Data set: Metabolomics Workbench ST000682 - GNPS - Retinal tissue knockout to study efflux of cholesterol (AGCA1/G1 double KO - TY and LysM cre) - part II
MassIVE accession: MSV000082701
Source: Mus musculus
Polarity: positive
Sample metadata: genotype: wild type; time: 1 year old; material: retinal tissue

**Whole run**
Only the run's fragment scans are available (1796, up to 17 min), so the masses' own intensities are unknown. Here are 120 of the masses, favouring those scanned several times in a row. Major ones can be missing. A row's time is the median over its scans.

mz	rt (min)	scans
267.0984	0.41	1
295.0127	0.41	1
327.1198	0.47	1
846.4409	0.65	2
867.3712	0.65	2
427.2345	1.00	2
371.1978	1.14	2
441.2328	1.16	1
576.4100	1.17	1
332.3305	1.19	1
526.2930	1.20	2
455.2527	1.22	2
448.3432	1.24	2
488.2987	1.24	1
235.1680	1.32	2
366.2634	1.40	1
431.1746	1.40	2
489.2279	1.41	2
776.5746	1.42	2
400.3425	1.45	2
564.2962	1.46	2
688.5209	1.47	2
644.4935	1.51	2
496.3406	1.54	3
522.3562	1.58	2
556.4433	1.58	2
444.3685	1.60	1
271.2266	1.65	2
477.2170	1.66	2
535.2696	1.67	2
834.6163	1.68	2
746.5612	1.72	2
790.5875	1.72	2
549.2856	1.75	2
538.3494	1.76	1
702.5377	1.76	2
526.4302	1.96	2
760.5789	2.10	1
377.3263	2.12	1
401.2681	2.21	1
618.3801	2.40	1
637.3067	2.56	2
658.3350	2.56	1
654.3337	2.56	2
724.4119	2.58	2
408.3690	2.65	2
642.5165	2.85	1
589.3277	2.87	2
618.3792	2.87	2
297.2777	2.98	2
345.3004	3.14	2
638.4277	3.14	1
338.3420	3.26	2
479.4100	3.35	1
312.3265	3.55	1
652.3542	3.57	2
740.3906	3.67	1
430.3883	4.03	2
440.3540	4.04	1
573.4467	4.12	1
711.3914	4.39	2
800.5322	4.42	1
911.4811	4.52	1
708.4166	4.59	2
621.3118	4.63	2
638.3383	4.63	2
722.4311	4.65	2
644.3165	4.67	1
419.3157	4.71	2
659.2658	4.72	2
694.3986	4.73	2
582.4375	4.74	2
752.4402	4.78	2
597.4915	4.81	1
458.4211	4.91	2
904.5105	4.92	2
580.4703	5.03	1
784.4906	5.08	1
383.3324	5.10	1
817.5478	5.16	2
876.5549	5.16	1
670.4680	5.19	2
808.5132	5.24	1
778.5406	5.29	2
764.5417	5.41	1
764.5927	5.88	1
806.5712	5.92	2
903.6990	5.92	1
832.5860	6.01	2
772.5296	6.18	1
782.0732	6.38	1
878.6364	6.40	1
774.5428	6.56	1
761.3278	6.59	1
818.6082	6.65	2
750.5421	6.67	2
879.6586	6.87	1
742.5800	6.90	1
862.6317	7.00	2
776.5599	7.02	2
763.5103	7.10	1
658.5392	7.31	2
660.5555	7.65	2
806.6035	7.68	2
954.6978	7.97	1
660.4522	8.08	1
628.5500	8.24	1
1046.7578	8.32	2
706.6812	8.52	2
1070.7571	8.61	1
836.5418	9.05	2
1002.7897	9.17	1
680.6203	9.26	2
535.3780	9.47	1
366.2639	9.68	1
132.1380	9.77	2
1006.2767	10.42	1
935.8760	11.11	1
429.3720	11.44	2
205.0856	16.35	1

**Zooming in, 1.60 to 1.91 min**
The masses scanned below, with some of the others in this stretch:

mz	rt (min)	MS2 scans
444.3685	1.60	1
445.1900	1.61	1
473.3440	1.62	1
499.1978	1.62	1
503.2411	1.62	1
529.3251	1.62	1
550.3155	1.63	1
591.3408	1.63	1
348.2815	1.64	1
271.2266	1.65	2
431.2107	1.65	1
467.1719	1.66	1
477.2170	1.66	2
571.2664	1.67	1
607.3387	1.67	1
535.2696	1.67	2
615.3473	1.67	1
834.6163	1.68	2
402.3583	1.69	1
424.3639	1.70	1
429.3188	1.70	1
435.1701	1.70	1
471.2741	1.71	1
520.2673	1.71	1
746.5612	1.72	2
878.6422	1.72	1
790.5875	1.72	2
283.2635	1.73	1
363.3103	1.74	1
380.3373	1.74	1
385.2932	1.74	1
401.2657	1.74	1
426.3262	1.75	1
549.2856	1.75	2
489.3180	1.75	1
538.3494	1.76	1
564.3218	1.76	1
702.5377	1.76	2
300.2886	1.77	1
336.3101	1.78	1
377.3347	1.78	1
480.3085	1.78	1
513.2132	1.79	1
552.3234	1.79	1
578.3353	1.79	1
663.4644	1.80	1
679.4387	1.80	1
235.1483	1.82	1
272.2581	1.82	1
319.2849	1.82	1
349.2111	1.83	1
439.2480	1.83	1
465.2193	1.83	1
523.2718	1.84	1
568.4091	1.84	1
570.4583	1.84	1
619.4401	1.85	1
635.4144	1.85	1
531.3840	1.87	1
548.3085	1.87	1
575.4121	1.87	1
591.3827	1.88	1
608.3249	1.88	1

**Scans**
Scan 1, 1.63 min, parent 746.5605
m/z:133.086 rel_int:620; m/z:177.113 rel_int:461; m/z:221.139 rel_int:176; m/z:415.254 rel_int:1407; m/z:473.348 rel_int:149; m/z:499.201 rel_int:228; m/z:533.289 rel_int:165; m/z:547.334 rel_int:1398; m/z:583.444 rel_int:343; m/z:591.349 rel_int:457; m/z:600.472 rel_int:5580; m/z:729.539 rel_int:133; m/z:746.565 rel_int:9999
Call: C37H80NO13+; most likely C37H76O13 as [M+NH4]+. No structure assigned.

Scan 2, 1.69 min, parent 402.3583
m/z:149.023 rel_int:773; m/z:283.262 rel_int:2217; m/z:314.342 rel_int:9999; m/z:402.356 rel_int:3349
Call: Tentative composition C23H48NO4+. Estimated probability 0.54.
Peak formulas, by exact mass:
- 283.262 = C18H35O2+ (loss of C5H13NO2)
- 314.342 = C20H44NO+ (loss of C3H4O3)
- 402.356 = C23H48NO4+ precursor

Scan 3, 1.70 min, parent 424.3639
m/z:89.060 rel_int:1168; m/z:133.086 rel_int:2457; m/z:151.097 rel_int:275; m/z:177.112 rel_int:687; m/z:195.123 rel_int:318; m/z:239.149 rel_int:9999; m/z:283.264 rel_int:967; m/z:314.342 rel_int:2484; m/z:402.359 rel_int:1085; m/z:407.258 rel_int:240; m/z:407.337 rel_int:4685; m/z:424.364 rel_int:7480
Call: The ion is C22H50NO6+. Estimated probability 0.99. Class: Organooxygen compounds.
Peak formulas, by exact mass:
- 239.149 = C10H23O6+ (loss of C12H27N)
- 314.342 = C20H44NO+ (loss of C2H6O5)
- 407.337 = C22H47O6+ (loss of NH3)
- 424.364 = C22H50NO6+ precursor

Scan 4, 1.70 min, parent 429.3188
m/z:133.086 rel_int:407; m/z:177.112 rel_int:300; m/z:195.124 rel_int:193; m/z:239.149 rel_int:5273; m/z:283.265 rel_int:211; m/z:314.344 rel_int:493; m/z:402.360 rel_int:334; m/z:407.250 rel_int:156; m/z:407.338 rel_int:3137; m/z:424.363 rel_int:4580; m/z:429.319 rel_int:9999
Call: The ion is C22H46NaO6+. Another ion of the same compound would help confirm this.

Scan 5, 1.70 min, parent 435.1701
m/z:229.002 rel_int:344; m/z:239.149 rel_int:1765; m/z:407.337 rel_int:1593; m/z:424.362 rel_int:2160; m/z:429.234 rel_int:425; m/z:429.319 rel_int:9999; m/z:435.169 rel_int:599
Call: Tentative composition C19H33O7P2+. A better scan would help confirm this. Much of the strong signal is not assigned to this ion.

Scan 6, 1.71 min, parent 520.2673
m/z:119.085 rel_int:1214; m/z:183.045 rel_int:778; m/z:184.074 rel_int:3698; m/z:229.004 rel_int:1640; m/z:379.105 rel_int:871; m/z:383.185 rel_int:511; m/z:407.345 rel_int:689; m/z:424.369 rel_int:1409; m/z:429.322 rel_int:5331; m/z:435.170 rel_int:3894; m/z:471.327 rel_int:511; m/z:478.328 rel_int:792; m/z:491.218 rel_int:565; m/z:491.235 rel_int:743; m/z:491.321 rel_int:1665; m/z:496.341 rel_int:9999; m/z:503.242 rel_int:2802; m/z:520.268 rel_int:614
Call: Mass differences fit NH3 to 503.242. Small ions: 119.085 C9H11+.

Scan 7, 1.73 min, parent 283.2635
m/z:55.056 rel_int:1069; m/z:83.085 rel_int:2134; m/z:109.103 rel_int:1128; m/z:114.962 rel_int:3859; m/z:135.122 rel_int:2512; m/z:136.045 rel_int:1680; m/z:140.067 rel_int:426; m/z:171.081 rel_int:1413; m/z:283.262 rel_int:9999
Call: Tentative composition C18H35O2+.

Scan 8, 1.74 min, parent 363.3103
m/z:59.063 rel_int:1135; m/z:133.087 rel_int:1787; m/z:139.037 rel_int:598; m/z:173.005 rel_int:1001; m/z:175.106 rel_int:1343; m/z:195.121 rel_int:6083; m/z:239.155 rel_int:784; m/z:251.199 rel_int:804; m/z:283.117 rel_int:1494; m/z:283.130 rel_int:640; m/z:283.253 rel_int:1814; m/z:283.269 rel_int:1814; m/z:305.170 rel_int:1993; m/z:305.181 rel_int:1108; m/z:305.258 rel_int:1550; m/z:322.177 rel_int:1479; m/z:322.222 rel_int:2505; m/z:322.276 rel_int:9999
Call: Tentative composition C20H43O5+. A better scan would help confirm this. Much of the strong signal is not assigned to this ion.

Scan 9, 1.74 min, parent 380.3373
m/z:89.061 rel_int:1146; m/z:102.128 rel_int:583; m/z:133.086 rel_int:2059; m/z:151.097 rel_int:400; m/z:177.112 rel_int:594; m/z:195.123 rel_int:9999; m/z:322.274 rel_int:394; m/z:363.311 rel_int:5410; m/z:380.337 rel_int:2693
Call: [M+NH4]+ of C20H42O5; probably 3,6,9,12-Tetraoxatetracosan-1-ol, CCCCCCCCCCCCOCCOCCOCCOCCO or a near isomer. Estimated probability 0.79.
Peak formulas, by exact mass:
- 151.097 = C6H15O4+
- 195.123 = C8H19O5+ (loss of C12H27N)
- 363.311 = C20H43O5+ (loss of NH3)
- 380.337 = C20H46NO5+ precursor

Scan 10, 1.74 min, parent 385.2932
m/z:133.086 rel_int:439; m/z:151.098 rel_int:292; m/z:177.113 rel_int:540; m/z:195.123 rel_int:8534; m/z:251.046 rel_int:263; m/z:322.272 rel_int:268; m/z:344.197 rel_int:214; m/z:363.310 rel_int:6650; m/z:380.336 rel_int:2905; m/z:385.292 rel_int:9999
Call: Appears at about the same time as scan 9, and together they fit one molecule, C20H42O5, as [M+NH4]+ there and [M+Na]+ here. [M+Na]+ of C20H42O5; probably 3,6,9,12-Tetraoxatetracosan-1-ol, CCCCCCCCCCCCOCCOCCOCCOCCO or a near isomer.

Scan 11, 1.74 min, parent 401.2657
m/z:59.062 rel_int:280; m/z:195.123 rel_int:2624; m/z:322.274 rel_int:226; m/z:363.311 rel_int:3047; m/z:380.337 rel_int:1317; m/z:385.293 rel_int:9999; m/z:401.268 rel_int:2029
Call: Elutes with scan 9, and the two masses fit one molecule, C20H42O5, as [M+NH4]+ there and [M+K]+ here. The ion is then C20H42KO5+.

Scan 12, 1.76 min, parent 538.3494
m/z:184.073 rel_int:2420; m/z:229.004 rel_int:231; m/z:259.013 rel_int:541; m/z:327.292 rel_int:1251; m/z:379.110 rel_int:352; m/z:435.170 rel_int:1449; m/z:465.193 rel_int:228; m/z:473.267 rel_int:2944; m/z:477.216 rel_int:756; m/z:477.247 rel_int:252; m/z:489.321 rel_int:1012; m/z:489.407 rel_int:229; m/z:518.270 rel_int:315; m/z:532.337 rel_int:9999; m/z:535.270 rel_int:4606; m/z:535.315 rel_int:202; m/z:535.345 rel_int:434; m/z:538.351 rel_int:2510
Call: Tentative composition C26H53NO8P+. A better scan would help confirm this. Much of the strong signal is not assigned to this ion.

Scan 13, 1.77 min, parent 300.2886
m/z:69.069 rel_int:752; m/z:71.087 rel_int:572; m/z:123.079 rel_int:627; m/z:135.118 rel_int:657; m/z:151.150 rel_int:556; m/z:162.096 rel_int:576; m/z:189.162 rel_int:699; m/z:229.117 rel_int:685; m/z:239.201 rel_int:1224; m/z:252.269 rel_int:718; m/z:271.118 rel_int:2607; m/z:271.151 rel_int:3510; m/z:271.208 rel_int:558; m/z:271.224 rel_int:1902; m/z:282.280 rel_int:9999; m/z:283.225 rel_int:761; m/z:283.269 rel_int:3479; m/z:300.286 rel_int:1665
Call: Tentative composition C18H38NO2+. Much of the strong signal is not assigned to this ion.

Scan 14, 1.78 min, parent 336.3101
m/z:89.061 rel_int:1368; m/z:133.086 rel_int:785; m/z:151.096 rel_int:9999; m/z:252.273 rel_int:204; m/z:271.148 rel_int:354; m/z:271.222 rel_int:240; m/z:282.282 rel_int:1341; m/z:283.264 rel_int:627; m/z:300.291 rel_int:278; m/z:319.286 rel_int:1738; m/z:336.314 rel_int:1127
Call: [M+NH4]+ of C18H38O4; probably Triethylene Glycol Monododecyl Ether, CCCCCCCCCCCCOCCOCCOCCO or a near isomer. Estimated probability 0.78.
Peak formulas, by exact mass:
- 151.096 = C6H15O4+ (loss of C12H27N)
- 283.264 = C18H35O2+ (loss of 2 H2O + NH3)
- 319.286 = C18H39O4+ (loss of NH3)
- 336.314 = C18H42NO4+ precursor

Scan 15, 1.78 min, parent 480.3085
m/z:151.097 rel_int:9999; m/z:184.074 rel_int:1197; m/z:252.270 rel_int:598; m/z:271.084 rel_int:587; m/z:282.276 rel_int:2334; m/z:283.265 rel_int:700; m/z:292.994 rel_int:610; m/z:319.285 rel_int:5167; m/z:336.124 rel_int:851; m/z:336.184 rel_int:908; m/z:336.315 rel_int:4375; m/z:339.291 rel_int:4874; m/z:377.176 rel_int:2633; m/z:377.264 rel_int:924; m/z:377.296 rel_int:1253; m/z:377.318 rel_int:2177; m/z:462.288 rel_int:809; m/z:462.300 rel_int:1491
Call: Tentative composition C23H47NO7P+. Estimated probability 0.80.
Peak formulas, by exact mass:
- 151.097 = C6H15O4+
- 184.074 = C5H15NO4P+
- 283.265 = C18H35O2+ (loss of C5H12NO5P)
- 319.285 = C18H39O4+ (loss of C5H8NO3P)
- 339.291 = C21H39O3+ (loss of C2H8NO4P)
- 377.318 = C21H46O3P+ (loss of C2HNO4)
- 462.300 = C23H45NO6P+ (loss of H2O)

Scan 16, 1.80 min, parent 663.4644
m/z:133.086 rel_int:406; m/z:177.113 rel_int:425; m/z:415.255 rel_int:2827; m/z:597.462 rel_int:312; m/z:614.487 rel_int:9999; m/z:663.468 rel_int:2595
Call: Tentative composition C33H68NaO11+. Another ion of the same compound would help confirm this. Much of the strong signal is not assigned to this ion.

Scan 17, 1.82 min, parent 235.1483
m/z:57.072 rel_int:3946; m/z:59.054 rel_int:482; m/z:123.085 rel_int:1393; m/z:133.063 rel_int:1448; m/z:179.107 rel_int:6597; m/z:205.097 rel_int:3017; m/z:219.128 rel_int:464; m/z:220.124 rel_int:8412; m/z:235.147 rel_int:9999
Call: Tentative composition C18H19+. Possibly formed in the source.

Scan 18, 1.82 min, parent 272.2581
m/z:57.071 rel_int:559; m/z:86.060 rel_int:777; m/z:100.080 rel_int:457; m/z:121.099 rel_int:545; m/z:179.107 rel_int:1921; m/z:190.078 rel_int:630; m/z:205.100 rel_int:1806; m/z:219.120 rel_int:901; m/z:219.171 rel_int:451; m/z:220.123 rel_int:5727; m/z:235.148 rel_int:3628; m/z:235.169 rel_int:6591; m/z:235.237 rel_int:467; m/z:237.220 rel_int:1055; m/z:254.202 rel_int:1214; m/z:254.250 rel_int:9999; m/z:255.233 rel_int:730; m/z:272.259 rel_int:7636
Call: The ion is C16H34NO2+. Much of the strong signal is not assigned to this ion.

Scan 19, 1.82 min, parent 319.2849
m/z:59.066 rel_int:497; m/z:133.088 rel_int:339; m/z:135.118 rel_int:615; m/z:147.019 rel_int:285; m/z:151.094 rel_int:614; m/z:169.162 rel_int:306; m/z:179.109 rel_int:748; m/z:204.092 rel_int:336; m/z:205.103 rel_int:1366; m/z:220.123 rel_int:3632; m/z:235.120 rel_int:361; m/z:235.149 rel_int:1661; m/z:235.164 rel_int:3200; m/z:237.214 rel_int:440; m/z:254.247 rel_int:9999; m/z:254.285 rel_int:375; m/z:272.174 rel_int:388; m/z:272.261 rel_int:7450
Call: Tentative composition C18H39O4+. Another ion of the same compound would help confirm this. Much of the strong signal is not assigned to this ion.

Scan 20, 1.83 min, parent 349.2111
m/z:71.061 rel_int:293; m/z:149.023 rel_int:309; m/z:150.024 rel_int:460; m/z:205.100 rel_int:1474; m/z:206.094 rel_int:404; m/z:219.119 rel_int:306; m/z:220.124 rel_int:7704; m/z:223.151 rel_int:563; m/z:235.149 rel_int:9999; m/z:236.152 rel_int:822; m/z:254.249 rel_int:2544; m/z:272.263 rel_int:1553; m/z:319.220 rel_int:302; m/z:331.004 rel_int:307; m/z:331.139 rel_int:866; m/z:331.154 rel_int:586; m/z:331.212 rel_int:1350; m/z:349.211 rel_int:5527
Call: Ranked ion formulas (unconfirmed): C19H29N2O4+, score 0.11.

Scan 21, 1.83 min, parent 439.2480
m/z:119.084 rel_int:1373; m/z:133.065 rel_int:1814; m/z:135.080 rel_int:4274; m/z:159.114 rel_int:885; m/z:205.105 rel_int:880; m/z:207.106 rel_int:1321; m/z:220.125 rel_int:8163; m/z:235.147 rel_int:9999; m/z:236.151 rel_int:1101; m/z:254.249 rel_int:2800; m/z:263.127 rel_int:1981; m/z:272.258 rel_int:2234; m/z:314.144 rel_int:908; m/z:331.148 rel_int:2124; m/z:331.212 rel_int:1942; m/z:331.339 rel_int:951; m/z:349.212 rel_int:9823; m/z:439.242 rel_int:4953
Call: Tentative composition C27H35O5+. Estimated probability 0.51.
Peak formulas, by exact mass:
- 133.065 = C9H9O+
- 135.080 = C9H11O+
- 220.125 = C17H16+•
- 235.147 = C18H19+
- 263.127 = C15H19O4+ (loss of C12H16O)

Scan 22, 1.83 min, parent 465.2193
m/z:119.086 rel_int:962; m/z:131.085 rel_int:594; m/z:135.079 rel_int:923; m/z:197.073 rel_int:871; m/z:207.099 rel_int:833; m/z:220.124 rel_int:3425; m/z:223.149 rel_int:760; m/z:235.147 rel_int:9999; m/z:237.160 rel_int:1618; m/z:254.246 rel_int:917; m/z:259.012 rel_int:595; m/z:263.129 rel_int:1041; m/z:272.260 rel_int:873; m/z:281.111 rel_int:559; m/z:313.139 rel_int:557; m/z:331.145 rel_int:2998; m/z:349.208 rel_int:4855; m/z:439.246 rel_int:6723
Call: Small ions: 131.085 C10H11+, 119.086 C9H11+.

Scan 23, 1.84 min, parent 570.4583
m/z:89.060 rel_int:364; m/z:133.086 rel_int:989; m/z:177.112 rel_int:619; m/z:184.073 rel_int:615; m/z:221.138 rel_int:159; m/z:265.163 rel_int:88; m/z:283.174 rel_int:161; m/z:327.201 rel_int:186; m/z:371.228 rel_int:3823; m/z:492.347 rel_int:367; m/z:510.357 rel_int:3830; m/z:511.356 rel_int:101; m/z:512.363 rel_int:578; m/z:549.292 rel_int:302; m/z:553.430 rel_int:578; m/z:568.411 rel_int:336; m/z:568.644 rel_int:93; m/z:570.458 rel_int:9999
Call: C29H64NO9+; most likely C29H60O9 as [M+NH4]+. No structure assigned. Estimated probability 0.88.
Peak formulas, by exact mass:
- 89.060 = C4H9O2+
- 133.086 = C6H13O3+
- 177.112 = C8H17O4+
- 221.138 = C10H21O5+
- 327.201 = C14H31O8+
- 371.228 = C16H35O9+ (loss of C13H29N)
- 553.430 = C29H61O9+ (loss of NH3)
- 570.458 = C29H64NO9+ precursor
Structure candidates for C29H60O9 [M+NH4]+, most likely first:
- CCCCCCCCCCCC(C)OCCOCCOCCOCCOCCOCCOCCOCCO (0.23)
- CCCCCCCCCCCCCOCCOCCOCCOCCOCCOCCOCCOCCO (0.06)
- CCCCCCC(CCCCCC)OCCOCCOCCOCCOCCOCCOCCOCCO (in silico) (0.03)
- none of these (0.68)

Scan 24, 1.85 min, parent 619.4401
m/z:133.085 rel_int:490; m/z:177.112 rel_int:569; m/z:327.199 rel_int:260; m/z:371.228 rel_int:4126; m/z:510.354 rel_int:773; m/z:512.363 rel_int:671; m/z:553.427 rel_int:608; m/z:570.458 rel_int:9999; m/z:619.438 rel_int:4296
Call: Tentative composition C31H64NaO10+. Another ion of the same compound would help confirm this. Much of the strong signal is not assigned to this ion.

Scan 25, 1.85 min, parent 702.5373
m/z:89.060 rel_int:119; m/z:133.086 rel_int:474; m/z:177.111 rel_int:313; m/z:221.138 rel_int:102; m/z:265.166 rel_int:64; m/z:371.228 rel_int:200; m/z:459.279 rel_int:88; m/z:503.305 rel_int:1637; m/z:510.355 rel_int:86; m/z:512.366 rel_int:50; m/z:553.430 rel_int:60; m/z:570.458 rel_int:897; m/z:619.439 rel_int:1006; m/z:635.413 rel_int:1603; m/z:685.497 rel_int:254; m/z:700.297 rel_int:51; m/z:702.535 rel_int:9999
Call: Tentative composition C35H76NO12+.

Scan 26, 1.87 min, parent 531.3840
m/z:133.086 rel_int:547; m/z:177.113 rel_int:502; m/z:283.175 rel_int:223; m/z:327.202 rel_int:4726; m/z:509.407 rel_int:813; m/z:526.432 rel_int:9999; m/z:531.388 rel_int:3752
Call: Tentative composition C27H56NaO8+. Another ion of the same compound would help confirm this. Much of the strong signal is not assigned to this ion.

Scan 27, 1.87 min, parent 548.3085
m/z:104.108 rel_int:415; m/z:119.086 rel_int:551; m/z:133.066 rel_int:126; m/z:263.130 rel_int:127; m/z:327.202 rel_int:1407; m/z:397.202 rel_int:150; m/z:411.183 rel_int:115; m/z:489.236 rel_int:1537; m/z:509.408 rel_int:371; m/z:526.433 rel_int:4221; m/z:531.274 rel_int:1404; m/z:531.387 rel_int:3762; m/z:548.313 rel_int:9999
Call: Mass differences fit C3H9N to 489.236. Small ions: 119.086 C9H11+.

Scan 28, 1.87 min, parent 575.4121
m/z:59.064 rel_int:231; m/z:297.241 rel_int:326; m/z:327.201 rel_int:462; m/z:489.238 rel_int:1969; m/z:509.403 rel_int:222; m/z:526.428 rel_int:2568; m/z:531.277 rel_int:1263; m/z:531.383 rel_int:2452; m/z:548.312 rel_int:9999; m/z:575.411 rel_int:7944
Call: Elutes with scan 23, and the two masses fit one molecule, C29H60O9, as [M+NH4]+ there and [M+Na]+ here. That would make the ion C29H60NaO9+.

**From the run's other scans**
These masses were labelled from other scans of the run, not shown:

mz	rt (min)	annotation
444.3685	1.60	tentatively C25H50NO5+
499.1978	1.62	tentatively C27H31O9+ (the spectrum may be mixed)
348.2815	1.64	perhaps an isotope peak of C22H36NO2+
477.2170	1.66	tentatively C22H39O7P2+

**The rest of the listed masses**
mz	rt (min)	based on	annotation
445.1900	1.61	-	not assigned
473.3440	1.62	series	likely an ethoxylated polymer, in a series 44.026 Da apart in neutral mass
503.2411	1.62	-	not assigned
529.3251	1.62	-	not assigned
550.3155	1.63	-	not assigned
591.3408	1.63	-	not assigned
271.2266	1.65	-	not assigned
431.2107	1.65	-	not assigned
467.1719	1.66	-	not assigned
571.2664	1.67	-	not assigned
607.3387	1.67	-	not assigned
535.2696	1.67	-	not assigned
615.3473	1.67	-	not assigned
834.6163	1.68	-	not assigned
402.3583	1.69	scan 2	tentatively C23H48NO4+
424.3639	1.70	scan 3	C22H50NO6+, in a PEG-type series, so probably a contaminant
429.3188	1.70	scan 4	probably C22H46NaO6+, in a PEG-type series, so probably a contaminant
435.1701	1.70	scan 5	tentatively C19H33O7P2+ (the spectrum may be mixed)
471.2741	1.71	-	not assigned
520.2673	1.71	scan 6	not assigned
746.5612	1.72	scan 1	probably C37H76O13 [M+NH4]+
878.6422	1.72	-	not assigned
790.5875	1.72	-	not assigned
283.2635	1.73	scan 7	tentatively C18H35O2+
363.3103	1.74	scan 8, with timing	probably [M+H]+ of the molecule that gives 380.3373 (likely 3,6,9,12-Tetraoxatetracosan-1-ol or an isomer), usually a lab contaminant
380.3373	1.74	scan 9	likely 3,6,9,12-Tetraoxatetracosan-1-ol or an isomer, C20H42O5 [M+NH4]+, usually a lab contaminant
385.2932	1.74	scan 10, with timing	probably [M+Na]+ of the molecule that gives 380.3373 (likely 3,6,9,12-Tetraoxatetracosan-1-ol or an isomer), usually a lab contaminant
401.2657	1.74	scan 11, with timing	probably [M+K]+ of the molecule that gives 380.3373 (likely 3,6,9,12-Tetraoxatetracosan-1-ol or an isomer), usually a lab contaminant
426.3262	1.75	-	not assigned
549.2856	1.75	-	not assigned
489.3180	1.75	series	likely an ethoxylated polymer, in a series 44.026 Da apart in neutral mass
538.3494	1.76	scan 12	tentatively C26H53NO8P+ (the spectrum may be mixed)
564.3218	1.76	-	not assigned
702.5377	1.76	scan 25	tentatively C35H76NO12+
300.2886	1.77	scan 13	tentatively C18H38NO2+ (the spectrum may be mixed)
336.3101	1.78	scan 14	likely Triethylene Glycol Monododecyl Ether or an isomer, C18H38O4 [M+NH4]+, usually a lab contaminant
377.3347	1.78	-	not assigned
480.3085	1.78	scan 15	tentatively C23H47NO7P+
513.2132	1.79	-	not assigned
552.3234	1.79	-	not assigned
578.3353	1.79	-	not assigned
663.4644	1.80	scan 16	tentatively C33H68NaO11+ (the spectrum may be mixed)
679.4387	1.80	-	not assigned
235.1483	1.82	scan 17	tentatively C18H19+
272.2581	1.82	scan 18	probably C16H34NO2+ (the spectrum may be mixed)
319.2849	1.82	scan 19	tentatively C18H39O4+ (the spectrum may be mixed)
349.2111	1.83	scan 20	not assigned
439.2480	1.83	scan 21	tentatively C27H35O5+
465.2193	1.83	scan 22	not assigned
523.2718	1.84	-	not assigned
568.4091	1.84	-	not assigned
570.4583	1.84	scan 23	probably C29H60O9 [M+NH4]+, in a PEG-type series, so probably a contaminant
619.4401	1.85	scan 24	tentatively C31H64NaO10+ (the spectrum may be mixed)
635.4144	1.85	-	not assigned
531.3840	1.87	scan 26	tentatively C27H56NaO8+ (the spectrum may be mixed)
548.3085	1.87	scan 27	not assigned
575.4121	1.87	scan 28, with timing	probably [M+Na]+ of the molecule that gives 570.4583 (C29H60O9), in a PEG-type series, so probably a contaminant
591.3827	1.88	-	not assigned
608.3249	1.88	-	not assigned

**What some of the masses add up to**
- At 1.74 min, 4 masses probably come from one molecule, likely 3,6,9,12-Tetraoxatetracosan-1-ol or an isomer (C20H42O5), usually a lab contaminant: 380.3373 [M+NH4]+, 363.3103 [M+H]+, 385.2932 [M+Na]+ and 401.2657 [M+K]+.
- At 1.84 min, 2 masses probably come from one molecule, C29H60O9, in a PEG-type series, so probably a contaminant: 570.4583 [M+NH4]+ and 575.4121 [M+Na]+.